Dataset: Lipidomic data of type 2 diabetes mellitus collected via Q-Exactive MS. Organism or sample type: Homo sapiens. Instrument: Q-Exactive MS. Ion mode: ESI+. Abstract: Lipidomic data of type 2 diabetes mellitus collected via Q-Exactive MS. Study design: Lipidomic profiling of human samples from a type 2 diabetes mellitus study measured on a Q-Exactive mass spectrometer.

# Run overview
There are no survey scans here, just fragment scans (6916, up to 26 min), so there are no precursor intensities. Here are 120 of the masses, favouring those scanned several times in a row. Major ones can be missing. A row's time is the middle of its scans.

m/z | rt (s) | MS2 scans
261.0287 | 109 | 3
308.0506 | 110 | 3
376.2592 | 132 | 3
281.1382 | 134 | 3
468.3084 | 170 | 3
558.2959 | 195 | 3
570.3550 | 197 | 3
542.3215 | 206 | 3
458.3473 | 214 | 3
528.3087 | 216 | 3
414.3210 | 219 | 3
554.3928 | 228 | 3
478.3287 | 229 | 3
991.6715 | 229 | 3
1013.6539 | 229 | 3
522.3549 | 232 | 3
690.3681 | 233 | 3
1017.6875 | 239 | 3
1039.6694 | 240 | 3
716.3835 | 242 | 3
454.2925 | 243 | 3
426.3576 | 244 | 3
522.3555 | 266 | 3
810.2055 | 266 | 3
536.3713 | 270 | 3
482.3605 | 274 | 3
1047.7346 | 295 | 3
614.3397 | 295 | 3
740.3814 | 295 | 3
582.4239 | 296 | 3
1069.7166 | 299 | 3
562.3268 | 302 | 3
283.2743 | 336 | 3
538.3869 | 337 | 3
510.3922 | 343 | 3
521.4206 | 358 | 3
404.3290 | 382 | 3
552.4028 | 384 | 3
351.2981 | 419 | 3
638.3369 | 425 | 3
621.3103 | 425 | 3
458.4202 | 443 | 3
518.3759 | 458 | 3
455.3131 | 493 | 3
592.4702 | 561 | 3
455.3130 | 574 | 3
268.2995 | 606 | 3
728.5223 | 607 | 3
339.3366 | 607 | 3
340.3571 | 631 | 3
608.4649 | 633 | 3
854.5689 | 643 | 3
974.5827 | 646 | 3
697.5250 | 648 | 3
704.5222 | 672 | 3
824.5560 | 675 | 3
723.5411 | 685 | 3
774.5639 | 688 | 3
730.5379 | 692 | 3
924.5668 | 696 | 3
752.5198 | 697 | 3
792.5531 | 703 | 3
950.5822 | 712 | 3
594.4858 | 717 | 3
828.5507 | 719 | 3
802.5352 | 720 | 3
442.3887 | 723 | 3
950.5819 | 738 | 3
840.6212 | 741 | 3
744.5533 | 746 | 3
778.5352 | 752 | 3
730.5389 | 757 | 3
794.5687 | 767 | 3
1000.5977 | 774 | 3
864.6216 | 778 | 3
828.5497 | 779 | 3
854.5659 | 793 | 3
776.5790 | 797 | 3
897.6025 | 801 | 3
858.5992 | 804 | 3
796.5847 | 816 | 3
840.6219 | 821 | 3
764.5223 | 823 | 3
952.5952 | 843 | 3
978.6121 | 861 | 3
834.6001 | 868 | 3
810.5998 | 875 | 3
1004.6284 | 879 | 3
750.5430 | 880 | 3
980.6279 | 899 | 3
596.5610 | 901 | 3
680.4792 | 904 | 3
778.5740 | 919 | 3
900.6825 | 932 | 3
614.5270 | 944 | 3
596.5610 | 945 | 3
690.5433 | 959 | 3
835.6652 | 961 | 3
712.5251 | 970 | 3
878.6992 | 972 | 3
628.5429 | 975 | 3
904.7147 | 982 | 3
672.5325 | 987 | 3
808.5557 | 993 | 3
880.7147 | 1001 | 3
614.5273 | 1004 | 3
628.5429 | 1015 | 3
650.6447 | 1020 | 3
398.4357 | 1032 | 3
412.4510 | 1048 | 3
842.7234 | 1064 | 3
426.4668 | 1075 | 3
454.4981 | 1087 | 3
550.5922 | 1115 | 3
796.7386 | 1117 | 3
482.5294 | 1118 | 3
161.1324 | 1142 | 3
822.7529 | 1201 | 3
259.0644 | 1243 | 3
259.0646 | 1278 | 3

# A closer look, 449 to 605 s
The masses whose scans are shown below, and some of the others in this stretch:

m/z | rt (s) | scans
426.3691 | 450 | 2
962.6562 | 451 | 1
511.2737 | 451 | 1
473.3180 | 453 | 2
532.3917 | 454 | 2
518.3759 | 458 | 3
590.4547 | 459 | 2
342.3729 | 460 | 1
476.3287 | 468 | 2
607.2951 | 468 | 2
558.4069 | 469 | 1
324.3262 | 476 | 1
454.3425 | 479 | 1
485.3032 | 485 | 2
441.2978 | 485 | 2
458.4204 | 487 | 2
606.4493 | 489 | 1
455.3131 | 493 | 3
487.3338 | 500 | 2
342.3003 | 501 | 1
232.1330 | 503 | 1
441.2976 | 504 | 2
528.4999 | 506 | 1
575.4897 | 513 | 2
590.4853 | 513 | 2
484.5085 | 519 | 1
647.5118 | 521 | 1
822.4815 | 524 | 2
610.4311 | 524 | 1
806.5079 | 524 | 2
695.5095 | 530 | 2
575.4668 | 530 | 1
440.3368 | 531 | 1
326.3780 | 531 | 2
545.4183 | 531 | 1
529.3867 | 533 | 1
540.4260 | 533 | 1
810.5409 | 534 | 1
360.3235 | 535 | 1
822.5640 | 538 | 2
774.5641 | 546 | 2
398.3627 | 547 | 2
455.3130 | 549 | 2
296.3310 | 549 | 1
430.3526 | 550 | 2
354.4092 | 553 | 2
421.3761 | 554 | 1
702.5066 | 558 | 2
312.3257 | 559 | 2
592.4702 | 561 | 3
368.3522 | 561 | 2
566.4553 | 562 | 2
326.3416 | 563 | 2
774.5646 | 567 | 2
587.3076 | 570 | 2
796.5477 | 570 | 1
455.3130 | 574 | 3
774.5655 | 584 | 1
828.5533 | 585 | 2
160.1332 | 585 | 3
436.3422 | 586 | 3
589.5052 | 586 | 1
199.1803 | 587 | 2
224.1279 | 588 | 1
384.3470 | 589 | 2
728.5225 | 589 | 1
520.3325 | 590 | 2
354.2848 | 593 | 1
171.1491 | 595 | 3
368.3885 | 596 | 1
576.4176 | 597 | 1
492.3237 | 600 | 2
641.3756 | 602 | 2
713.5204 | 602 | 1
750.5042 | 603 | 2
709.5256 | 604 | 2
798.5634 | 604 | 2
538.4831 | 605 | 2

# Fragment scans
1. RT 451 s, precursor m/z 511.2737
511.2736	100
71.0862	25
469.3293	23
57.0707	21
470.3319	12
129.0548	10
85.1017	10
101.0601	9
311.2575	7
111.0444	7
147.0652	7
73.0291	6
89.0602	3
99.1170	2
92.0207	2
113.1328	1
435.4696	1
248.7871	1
Best ion formula, uncertain: C29H45KO3P+. This ion alone may not settle the call.

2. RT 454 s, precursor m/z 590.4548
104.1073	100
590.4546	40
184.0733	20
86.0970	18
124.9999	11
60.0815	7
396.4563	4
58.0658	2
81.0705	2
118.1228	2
Composition C32H65NO6P+; not identified further.
Peak assignments: 60.0815 = C3H10N+; 86.0970 = C5H12N+; 104.1073 = C5H14NO+; 124.9999 = C2H6O4P+; 184.0733 = C5H15NO4P+; 590.4546 = C32H65NO6P+ precursor

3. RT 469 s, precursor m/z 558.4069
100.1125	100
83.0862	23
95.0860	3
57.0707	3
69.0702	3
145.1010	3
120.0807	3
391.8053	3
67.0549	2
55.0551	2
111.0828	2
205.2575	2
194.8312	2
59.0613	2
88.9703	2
Fragments with one fitting formula: 100.1125 C6H14N+, 83.0862 C6H11+. Formula candidates: C34H57NO3P+ 0.18. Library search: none.

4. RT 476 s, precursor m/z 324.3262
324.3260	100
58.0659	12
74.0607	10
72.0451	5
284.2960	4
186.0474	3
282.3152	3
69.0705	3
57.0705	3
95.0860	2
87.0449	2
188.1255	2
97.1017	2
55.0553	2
Composition C21H42NO+; not identified further.
Peak assignments: 55.0553 = C4H7+; 57.0705 = C4H9+; 58.0659 = C3H8N+; 69.0705 = C5H9+; 72.0451 = C3H6NO+; 74.0607 = C3H8NO+; 95.0860 = C7H11+; 97.1017 = C7H13+; 284.2960 = C18H38NO+ (C3H4 lost); 324.3260 = C21H42NO+ precursor

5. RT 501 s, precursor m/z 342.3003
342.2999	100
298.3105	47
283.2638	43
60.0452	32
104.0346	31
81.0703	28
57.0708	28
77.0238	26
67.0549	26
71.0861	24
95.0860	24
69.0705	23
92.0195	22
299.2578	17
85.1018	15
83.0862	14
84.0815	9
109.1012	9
Composition C20H40NO3+; not identified further.
Peak assignments: 57.0708 = C4H9+; 60.0452 = C2H6NO+; 67.0549 = C5H7+; 69.0705 = C5H9+; 71.0861 = C5H11+; 77.0238 = C2H5O3+; 81.0703 = C6H9+; 83.0862 = C6H11+; 84.0815 = C5H10N+; 85.1018 = C6H13+; 95.0860 = C7H11+; 104.0346 = C3H6NO3+; 109.1012 = C8H13+; 283.2638 = C18H35O2+ (C2H5NO lost); 298.3105 = C19H40NO+ (CO2 lost); 342.2999 = C20H40NO3+ precursor

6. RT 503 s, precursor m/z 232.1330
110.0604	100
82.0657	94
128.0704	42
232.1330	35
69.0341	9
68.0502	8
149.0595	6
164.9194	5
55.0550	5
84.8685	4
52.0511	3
Likely formula C14H17NO2 ([M+H]+, ion C14H18NO2+).
Peak assignments: 55.0550 = C4H7+; 68.0502 = C4H6N+; 69.0341 = C4H5O+; 82.0657 = C5H8N+; 110.0604 = C6H8NO+; 128.0704 = C6H10NO2+; 149.0595 = C9H9O2+ (C5H9N lost); 232.1330 = C14H18NO2+ precursor

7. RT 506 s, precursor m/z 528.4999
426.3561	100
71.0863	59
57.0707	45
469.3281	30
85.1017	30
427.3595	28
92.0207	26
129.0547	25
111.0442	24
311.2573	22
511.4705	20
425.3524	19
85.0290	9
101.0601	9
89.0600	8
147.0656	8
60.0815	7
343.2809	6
Composition C32H66NO4+; not identified further. A better scan would help confirm this.

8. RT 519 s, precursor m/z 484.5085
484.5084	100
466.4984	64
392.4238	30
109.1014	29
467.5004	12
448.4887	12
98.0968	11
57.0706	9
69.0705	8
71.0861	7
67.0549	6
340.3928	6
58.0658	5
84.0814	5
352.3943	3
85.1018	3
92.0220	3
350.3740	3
Likely formula C31H65NO2 ([M+H]+, ion C31H66NO2+).
Peak assignments: 57.0706 = C4H9+; 58.0658 = C3H8N+; 67.0549 = C5H7+; 69.0705 = C5H9+; 71.0861 = C5H11+; 84.0814 = C5H10N+; 85.1018 = C6H13+; 98.0968 = C6H12N+; 109.1014 = C8H13+; 352.3943 = C24H50N+; 448.4887 = C31H62N+ (2 H2O lost); 466.4984 = C31H64NO+ (H2O lost); 484.5084 = C31H66NO2+ precursor

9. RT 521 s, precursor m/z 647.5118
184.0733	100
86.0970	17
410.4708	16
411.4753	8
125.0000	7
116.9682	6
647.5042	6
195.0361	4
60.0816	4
sphingomyelin; SM 30:1;O2; C35H71N2O6P; [M+H]+.
Peak assignments: 86.0970 = C5H12N+; 125.0000 = C2H6O4P+; 184.0733 = C5H15NO4P+

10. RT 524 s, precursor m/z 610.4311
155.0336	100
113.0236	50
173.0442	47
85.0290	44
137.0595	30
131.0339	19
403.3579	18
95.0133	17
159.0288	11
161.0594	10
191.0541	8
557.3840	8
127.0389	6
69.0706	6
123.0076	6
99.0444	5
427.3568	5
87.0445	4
Likely formula C34H56O8 ([M+NH4]+, ion C34H60NO8+).
Peak assignments: 69.0706 = C5H9+; 85.0290 = C4H5O2+; 87.0445 = C4H7O2+; 95.0133 = C5H3O2+; 99.0444 = C5H7O2+; 113.0236 = C5H5O3+; 127.0389 = C6H7O3+; 131.0339 = C5H7O4+; 137.0595 = C8H9O2+; 155.0336 = C7H7O4+; 159.0288 = C6H7O5+; 161.0594 = C10H9O2+; 173.0442 = C7H9O5+; 403.3579 = C27H47O2+; 557.3840 = C34H53O6+ (2 H2O + NH3 lost)

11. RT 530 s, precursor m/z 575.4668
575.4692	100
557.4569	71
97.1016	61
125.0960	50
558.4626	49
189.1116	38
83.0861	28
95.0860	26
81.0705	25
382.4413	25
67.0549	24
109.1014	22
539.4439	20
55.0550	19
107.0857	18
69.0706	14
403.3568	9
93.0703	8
Best ion formula, uncertain: C36H63O5+.
Peak assignments: 55.0550 = C4H7+; 67.0549 = C5H7+; 69.0706 = C5H9+; 81.0705 = C6H9+; 83.0861 = C6H11+; 93.0703 = C7H9+; 95.0860 = C7H11+; 97.1016 = C7H13+; 107.0857 = C8H11+; 109.1014 = C8H13+; 125.0960 = C8H13O+; 557.4569 = C36H61O4+ (H2O lost); 575.4692 = C36H63O5+ precursor

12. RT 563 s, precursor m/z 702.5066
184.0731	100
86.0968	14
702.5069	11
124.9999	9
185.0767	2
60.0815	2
PC 30:2, C38H72NO8P, [M+H]+; phosphatidylcholine by its class-specific fragments.
Peak assignments: 86.0968 = C5H12N+; 124.9999 = C2H6O4P+; 184.0731 = C5H15NO4P+; 702.5069 = C38H73NO8P+ precursor

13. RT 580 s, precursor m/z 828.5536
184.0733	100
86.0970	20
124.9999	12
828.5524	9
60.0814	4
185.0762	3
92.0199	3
phosphatidylcholine; PC 40:9; C48H78NO8P; [M+H]+.
Peak assignments: 86.0970 = C5H12N+; 124.9999 = C2H6O4P+; 184.0733 = C5H15NO4P+; 828.5524 = C48H79NO8P+ precursor

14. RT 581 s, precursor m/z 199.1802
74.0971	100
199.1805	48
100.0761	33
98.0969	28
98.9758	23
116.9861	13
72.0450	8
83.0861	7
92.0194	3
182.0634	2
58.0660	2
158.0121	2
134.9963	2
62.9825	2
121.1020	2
Likely formula C11H22N2O ([M+H]+, ion C11H23N2O+).
Structure candidates for C11H22N2O [M+H]+, most likely first: 3-cyclohexyl-1,1-diethylurea, CCN(CC)C(=O)NC1CCCCC1: 14%; not listed: 86%
Peak assignments: 72.0450 = C3H6NO+; 74.0971 = C4H12N+; 83.0861 = C6H11+; 98.0969 = C6H12N+; 100.0761 = C5H10NO+ (C6H13N lost); 199.1805 = C11H23N2O+ precursor

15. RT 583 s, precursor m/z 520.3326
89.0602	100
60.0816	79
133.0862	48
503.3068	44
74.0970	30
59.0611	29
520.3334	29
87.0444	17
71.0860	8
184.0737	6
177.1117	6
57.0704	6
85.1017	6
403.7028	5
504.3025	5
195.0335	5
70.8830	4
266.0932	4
Composition C22H50NO12+; not identified further.
Peak assignments: 57.0704 = C4H9+; 71.0860 = C5H11+; 85.1017 = C6H13+; 87.0444 = C4H7O2+; 89.0602 = C4H9O2+; 133.0862 = C6H13O3+; 177.1117 = C8H17O4+; 503.3068 = C22H47O12+ (NH3 lost); 504.3025 = C21H46NO12+ (CH4 lost); 520.3334 = C22H50NO12+ precursor

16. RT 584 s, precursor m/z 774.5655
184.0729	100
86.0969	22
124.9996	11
Composition C42H81NO9P+; not identified further.
Peak assignments: 86.0969 = C5H12N+; 124.9996 = C2H6O4P+; 184.0729 = C5H15NO4P+

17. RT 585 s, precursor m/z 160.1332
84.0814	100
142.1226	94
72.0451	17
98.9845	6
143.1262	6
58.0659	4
Composition C8H18NO2+; not identified further.
Peak assignments: 58.0659 = C3H8N+; 72.0451 = C3H6NO+ (C5H12O lost); 84.0814 = C5H10N+ (C3H8O2 lost); 142.1226 = C8H16NO+ (H2O lost)

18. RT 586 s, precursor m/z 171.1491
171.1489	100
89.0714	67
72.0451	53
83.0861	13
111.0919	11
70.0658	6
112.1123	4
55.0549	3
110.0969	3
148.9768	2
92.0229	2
Likely formula C9H18N2O ([M+H]+, ion C9H19N2O+).
Structure candidates for C9H18N2O [M+H]+, most likely first: 3-Cyclohexyl-1,1-dimethylurea, CN(C)C(=O)NC1CCCCC1: 28%; not listed: 72%
Peak assignments: 55.0549 = C4H7+; 70.0658 = C4H8N+; 72.0451 = C3H6NO+ (C6H13N lost); 83.0861 = C6H11+ (C3H8N2O lost); 89.0714 = C3H9N2O+ (C6H10 lost); 111.0919 = C6H11N2+ (C3H8O lost); 112.1123 = C7H14N+ (C2H5NO lost); 171.1489 = C9H19N2O+ precursor

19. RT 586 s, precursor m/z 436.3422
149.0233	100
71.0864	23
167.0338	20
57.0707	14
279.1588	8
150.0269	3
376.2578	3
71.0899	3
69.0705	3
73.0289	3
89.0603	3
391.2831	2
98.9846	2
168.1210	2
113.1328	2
Likely formula C26H42O4 ([M+NH4]+, ion C26H46NO4+).
Structure candidates for C26H42O4 [M+NH4]+, most likely first: Dinonyl phthalate, CCCCCCCCCOC(=O)c1ccccc1C(=O)OCCCCCCCCC: 11%; Octyl decyl phthalate, CCCCCCCCCCOC(=O)c1ccccc1C(=O)OCCCCCCCC: 5%; 1-O-heptyl 2-O-undecyl benzene-1,2-dicarboxylate, CCCCCCCCCCCOC(=O)c1ccccc1C(=O)OCCCCCCC: 4%; bis(2-ethylheptyl) benzene-1,2-dicarboxylate, CCCCCC(CC)COC(=O)c1ccccc1C(=O)OCC(CC)CCCCC: 3%; not listed: 77%
Peak assignments: 57.0707 = C4H9+; 71.0864 = C5H11+; 149.0233 = C8H5O3+; 167.0338 = C8H7O4+

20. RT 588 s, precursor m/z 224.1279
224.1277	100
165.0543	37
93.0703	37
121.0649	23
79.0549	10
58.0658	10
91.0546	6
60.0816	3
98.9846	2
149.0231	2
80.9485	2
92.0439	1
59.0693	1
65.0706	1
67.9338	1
Composition C12H18NO3+; not identified further.
Structure candidates for C12H18NO3 [M]+, most likely first: tyrosine betaine, C[N+](C)(C)C(Cc1ccc(O)cc1)C(=O)O: 10%; C[N+](C)(C)CC(OC(=O)O)c1ccccc1 (in silico): 5%; not listed: 85%
Peak assignments: 58.0658 = C3H8N+; 60.0816 = C3H10N+; 79.0549 = C6H7+; 91.0546 = C7H7+; 93.0703 = C7H9+; 121.0649 = C8H9O+; 165.0543 = C9H9O3+ (C3H9N lost); 224.1277 = C12H18NO3+ precursor

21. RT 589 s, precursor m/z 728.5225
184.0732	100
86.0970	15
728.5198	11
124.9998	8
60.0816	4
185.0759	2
Fragments are those of a phosphatidylcholine. Mass fits PC 32:3, C40H74NO8P, as [M+H]+.
Peak assignments: 86.0970 = C5H12N+; 124.9998 = C2H6O4P+; 184.0732 = C5H15NO4P+; 728.5198 = C40H75NO8P+ precursor

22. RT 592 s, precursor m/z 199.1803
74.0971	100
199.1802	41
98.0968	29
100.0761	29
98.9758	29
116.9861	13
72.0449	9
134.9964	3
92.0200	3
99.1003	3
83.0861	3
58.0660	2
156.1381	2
Likely formula C11H22N2O ([M+H]+, ion C11H23N2O+).
Structure candidates for C11H22N2O [M+H]+, most likely first: 3-cyclohexyl-1,1-diethylurea, CCN(CC)C(=O)NC1CCCCC1: 14%; not listed: 86%
Peak assignments: 72.0449 = C3H6NO+; 74.0971 = C4H12N+; 98.0968 = C6H12N+; 100.0761 = C5H10NO+ (C6H13N lost); 199.1802 = C11H23N2O+ precursor

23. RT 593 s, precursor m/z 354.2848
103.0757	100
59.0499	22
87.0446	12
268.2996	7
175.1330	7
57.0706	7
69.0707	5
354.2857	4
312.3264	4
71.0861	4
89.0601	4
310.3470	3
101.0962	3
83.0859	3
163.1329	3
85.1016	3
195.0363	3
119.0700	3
Likely formula C17H36O6 ([M+NH4]+, ion C17H40NO6+). Likely class: Organooxygen compounds.
Structure candidates for C17H36O6 [M+NH4]+, most likely first: CCCCOCCOCCOCOCCOCCOCCCC: 41%; not listed: 59%
Peak assignments: 57.0706 = C4H9+; 59.0499 = C3H7O+; 69.0707 = C5H9+; 87.0446 = C4H7O2+; 103.0757 = C5H11O2+; 175.1330 = C9H19O3+; 354.2857 = C17H40NO6+ precursor

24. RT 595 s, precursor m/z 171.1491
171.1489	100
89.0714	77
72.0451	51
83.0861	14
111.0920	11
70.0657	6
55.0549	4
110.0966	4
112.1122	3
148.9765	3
Likely formula C9H18N2O ([M+H]+, ion C9H19N2O+).
Structure candidates for C9H18N2O [M+H]+, most likely first: 3-Cyclohexyl-1,1-dimethylurea, CN(C)C(=O)NC1CCCCC1: 28%; not listed: 72%
Peak assignments: 55.0549 = C4H7+; 70.0657 = C4H8N+; 72.0451 = C3H6NO+ (C6H13N lost); 83.0861 = C6H11+ (C3H8N2O lost); 89.0714 = C3H9N2O+ (C6H10 lost); 110.0966 = C7H12N+ (C2H7NO lost); 111.0920 = C6H11N2+ (C3H8O lost); 112.1122 = C7H14N+ (C2H5NO lost); 171.1489 = C9H19N2O+ precursor

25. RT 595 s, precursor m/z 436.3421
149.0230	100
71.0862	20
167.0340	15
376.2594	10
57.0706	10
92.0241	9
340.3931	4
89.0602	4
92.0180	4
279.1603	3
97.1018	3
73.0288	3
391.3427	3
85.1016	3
Likely formula C26H42O4 ([M+NH4]+, ion C26H46NO4+).
Structure candidates for C26H42O4 [M+NH4]+, most likely first: Dinonyl phthalate, CCCCCCCCCOC(=O)c1ccccc1C(=O)OCCCCCCCCC: 11%; Octyl decyl phthalate, CCCCCCCCCCOC(=O)c1ccccc1C(=O)OCCCCCCCC: 5%; 1-O-heptyl 2-O-undecyl benzene-1,2-dicarboxylate, CCCCCCCCCCCOC(=O)c1ccccc1C(=O)OCCCCCCC: 4%; bis(2-ethylheptyl) benzene-1,2-dicarboxylate, CCCCCC(CC)COC(=O)c1ccccc1C(=O)OCC(CC)CCCCC: 3%; not listed: 77%
Peak assignments: 57.0706 = C4H9+; 71.0862 = C5H11+; 149.0230 = C8H5O3+; 167.0340 = C8H7O4+

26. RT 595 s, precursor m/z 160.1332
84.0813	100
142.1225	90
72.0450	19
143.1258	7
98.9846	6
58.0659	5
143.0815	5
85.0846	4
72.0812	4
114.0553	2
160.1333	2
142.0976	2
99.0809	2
Composition C8H18NO2+; not identified further.
Peak assignments: 58.0659 = C3H8N+; 72.0450 = C3H6NO+ (C5H12O lost); 84.0813 = C5H10N+ (C3H8O2 lost); 142.1225 = C8H16NO+ (H2O lost); 160.1333 = C8H18NO2+ precursor

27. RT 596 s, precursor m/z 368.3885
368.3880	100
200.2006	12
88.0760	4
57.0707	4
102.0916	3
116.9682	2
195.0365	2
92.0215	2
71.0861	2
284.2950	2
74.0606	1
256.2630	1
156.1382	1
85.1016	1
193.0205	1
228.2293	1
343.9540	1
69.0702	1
Likely formula C24H49NO ([M+H]+, ion C24H50NO+). Likely class: Fatty Acyls.
Peak assignments: 57.0707 = C4H9+; 69.0702 = C5H9+; 71.0861 = C5H11+; 74.0606 = C3H8NO+; 85.1016 = C6H13+; 88.0760 = C4H10NO+; 102.0916 = C5H12NO+; 156.1382 = C9H18NO+; 200.2006 = C12H26NO+; 284.2950 = C18H38NO+ (C6H12 lost); 368.3880 = C24H50NO+ precursor

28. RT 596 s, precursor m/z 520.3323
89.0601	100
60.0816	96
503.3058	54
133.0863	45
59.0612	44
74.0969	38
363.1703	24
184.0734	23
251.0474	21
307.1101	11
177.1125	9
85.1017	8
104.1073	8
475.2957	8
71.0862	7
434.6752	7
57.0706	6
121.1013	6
Composition C22H50NO12+; not identified further.
Peak assignments: 57.0706 = C4H9+; 71.0862 = C5H11+; 85.1017 = C6H13+; 89.0601 = C4H9O2+; 121.1013 = C9H13+; 133.0863 = C6H13O3+; 177.1125 = C8H17O4+

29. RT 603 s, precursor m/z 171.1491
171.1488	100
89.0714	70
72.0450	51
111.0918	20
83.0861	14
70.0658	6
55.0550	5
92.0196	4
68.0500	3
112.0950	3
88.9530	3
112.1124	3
Likely formula C9H18N2O ([M+H]+, ion C9H19N2O+).
Structure candidates for C9H18N2O [M+H]+, most likely first: 3-Cyclohexyl-1,1-dimethylurea, CN(C)C(=O)NC1CCCCC1: 28%; not listed: 72%
Peak assignments: 55.0550 = C4H7+; 68.0500 = C4H6N+; 70.0658 = C4H8N+; 72.0450 = C3H6NO+ (C6H13N lost); 83.0861 = C6H11+ (C3H8N2O lost); 89.0714 = C3H9N2O+ (C6H10 lost); 111.0918 = C6H11N2+ (C3H8O lost); 171.1488 = C9H19N2O+ precursor

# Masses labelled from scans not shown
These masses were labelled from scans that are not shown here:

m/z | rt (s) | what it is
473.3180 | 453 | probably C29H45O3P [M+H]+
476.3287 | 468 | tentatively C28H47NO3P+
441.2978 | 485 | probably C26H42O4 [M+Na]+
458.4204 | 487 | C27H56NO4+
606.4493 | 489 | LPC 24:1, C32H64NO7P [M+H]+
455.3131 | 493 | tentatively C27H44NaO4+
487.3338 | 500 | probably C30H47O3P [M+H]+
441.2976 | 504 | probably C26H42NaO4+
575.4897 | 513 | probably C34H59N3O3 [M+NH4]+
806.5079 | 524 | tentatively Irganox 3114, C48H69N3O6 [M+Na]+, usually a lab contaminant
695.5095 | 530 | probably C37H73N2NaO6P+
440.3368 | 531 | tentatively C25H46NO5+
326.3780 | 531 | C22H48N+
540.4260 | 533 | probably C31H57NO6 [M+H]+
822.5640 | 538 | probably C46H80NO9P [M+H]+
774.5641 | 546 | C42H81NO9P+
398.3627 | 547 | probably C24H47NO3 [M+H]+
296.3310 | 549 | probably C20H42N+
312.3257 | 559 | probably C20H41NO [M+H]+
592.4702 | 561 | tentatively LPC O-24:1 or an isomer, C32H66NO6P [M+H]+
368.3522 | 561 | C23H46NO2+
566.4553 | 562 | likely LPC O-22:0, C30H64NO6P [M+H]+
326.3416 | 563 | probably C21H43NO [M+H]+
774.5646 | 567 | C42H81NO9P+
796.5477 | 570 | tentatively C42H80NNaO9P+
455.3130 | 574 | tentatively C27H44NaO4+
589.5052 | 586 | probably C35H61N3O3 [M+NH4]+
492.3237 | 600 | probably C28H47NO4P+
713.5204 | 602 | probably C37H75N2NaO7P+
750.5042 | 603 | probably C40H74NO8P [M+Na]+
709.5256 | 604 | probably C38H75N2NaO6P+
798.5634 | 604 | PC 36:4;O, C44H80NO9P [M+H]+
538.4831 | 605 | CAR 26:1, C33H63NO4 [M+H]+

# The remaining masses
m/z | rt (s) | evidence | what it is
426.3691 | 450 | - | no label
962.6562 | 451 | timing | probably [2M+NH4]+ of the molecule that gives 473.3180 (C29H45O3P)
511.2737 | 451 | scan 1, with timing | probably [M+K]+ of the molecule that gives 473.3180 (C29H45O3P)
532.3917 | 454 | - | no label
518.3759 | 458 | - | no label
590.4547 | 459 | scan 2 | C32H65NO6P+
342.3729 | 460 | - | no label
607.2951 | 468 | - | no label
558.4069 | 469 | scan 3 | no label
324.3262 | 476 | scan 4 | C21H42NO+
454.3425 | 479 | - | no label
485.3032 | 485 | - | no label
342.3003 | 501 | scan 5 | C20H40NO3+
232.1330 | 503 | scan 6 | probably C14H17NO2 [M+H]+
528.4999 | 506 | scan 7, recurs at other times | probably C32H66NO4+ (perhaps background, or a peak's tail)
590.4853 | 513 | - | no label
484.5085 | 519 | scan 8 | probably C31H65NO2 [M+H]+
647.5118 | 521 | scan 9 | SM 30:1;O2, C35H71N2O6P [M+H]+
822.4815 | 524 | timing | probably [M+K]+ of the molecule that gives 806.5079 (tentatively Irganox 3114), usually a lab contaminant
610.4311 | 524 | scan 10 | probably C34H56O8 [M+NH4]+
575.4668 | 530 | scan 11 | tentatively C36H63O5+
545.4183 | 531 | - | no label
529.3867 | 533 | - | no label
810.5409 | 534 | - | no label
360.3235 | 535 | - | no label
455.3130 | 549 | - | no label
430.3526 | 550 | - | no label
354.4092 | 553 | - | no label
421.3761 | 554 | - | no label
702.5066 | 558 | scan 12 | PC 30:2, C38H72NO8P [M+H]+
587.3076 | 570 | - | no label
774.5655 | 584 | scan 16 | C42H81NO9P+
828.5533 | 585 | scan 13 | PC 40:9, C48H78NO8P [M+H]+
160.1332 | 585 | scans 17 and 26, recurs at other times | C8H18NO2+ (perhaps background, or a peak's tail)
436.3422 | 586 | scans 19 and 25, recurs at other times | probably C26H42O4 [M+NH4]+ (perhaps background, or a peak's tail)
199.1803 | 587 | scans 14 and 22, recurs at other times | probably C11H22N2O [M+H]+ (perhaps background, or a peak's tail)
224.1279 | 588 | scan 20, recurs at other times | C12H18NO3+ (perhaps background, or a peak's tail)
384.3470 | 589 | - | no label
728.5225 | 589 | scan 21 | PC 32:3, C40H74NO8P [M+H]+
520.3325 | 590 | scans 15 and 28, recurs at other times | C22H50NO12+ (perhaps background, or a peak's tail)
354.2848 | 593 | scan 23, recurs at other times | probably C17H36O6 [M+NH4]+ (perhaps background, or a peak's tail)
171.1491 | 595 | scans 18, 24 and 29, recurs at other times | probably C9H18N2O [M+H]+ (perhaps background, or a peak's tail)
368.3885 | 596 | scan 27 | probably C24H49NO [M+H]+
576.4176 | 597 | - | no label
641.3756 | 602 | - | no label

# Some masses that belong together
- At 453 s, 3 masses probably come from one molecule, C29H45O3P: 473.3180 [M+H]+, 511.2737 [M+K]+ and 962.6562 [2M+NH4]+.
- At 524 s, 2 masses probably come from one molecule, tentatively Irganox 3114 (C48H69N3O6), usually a lab contaminant: 806.5079 [M+Na]+ and 822.4815 [M+K]+.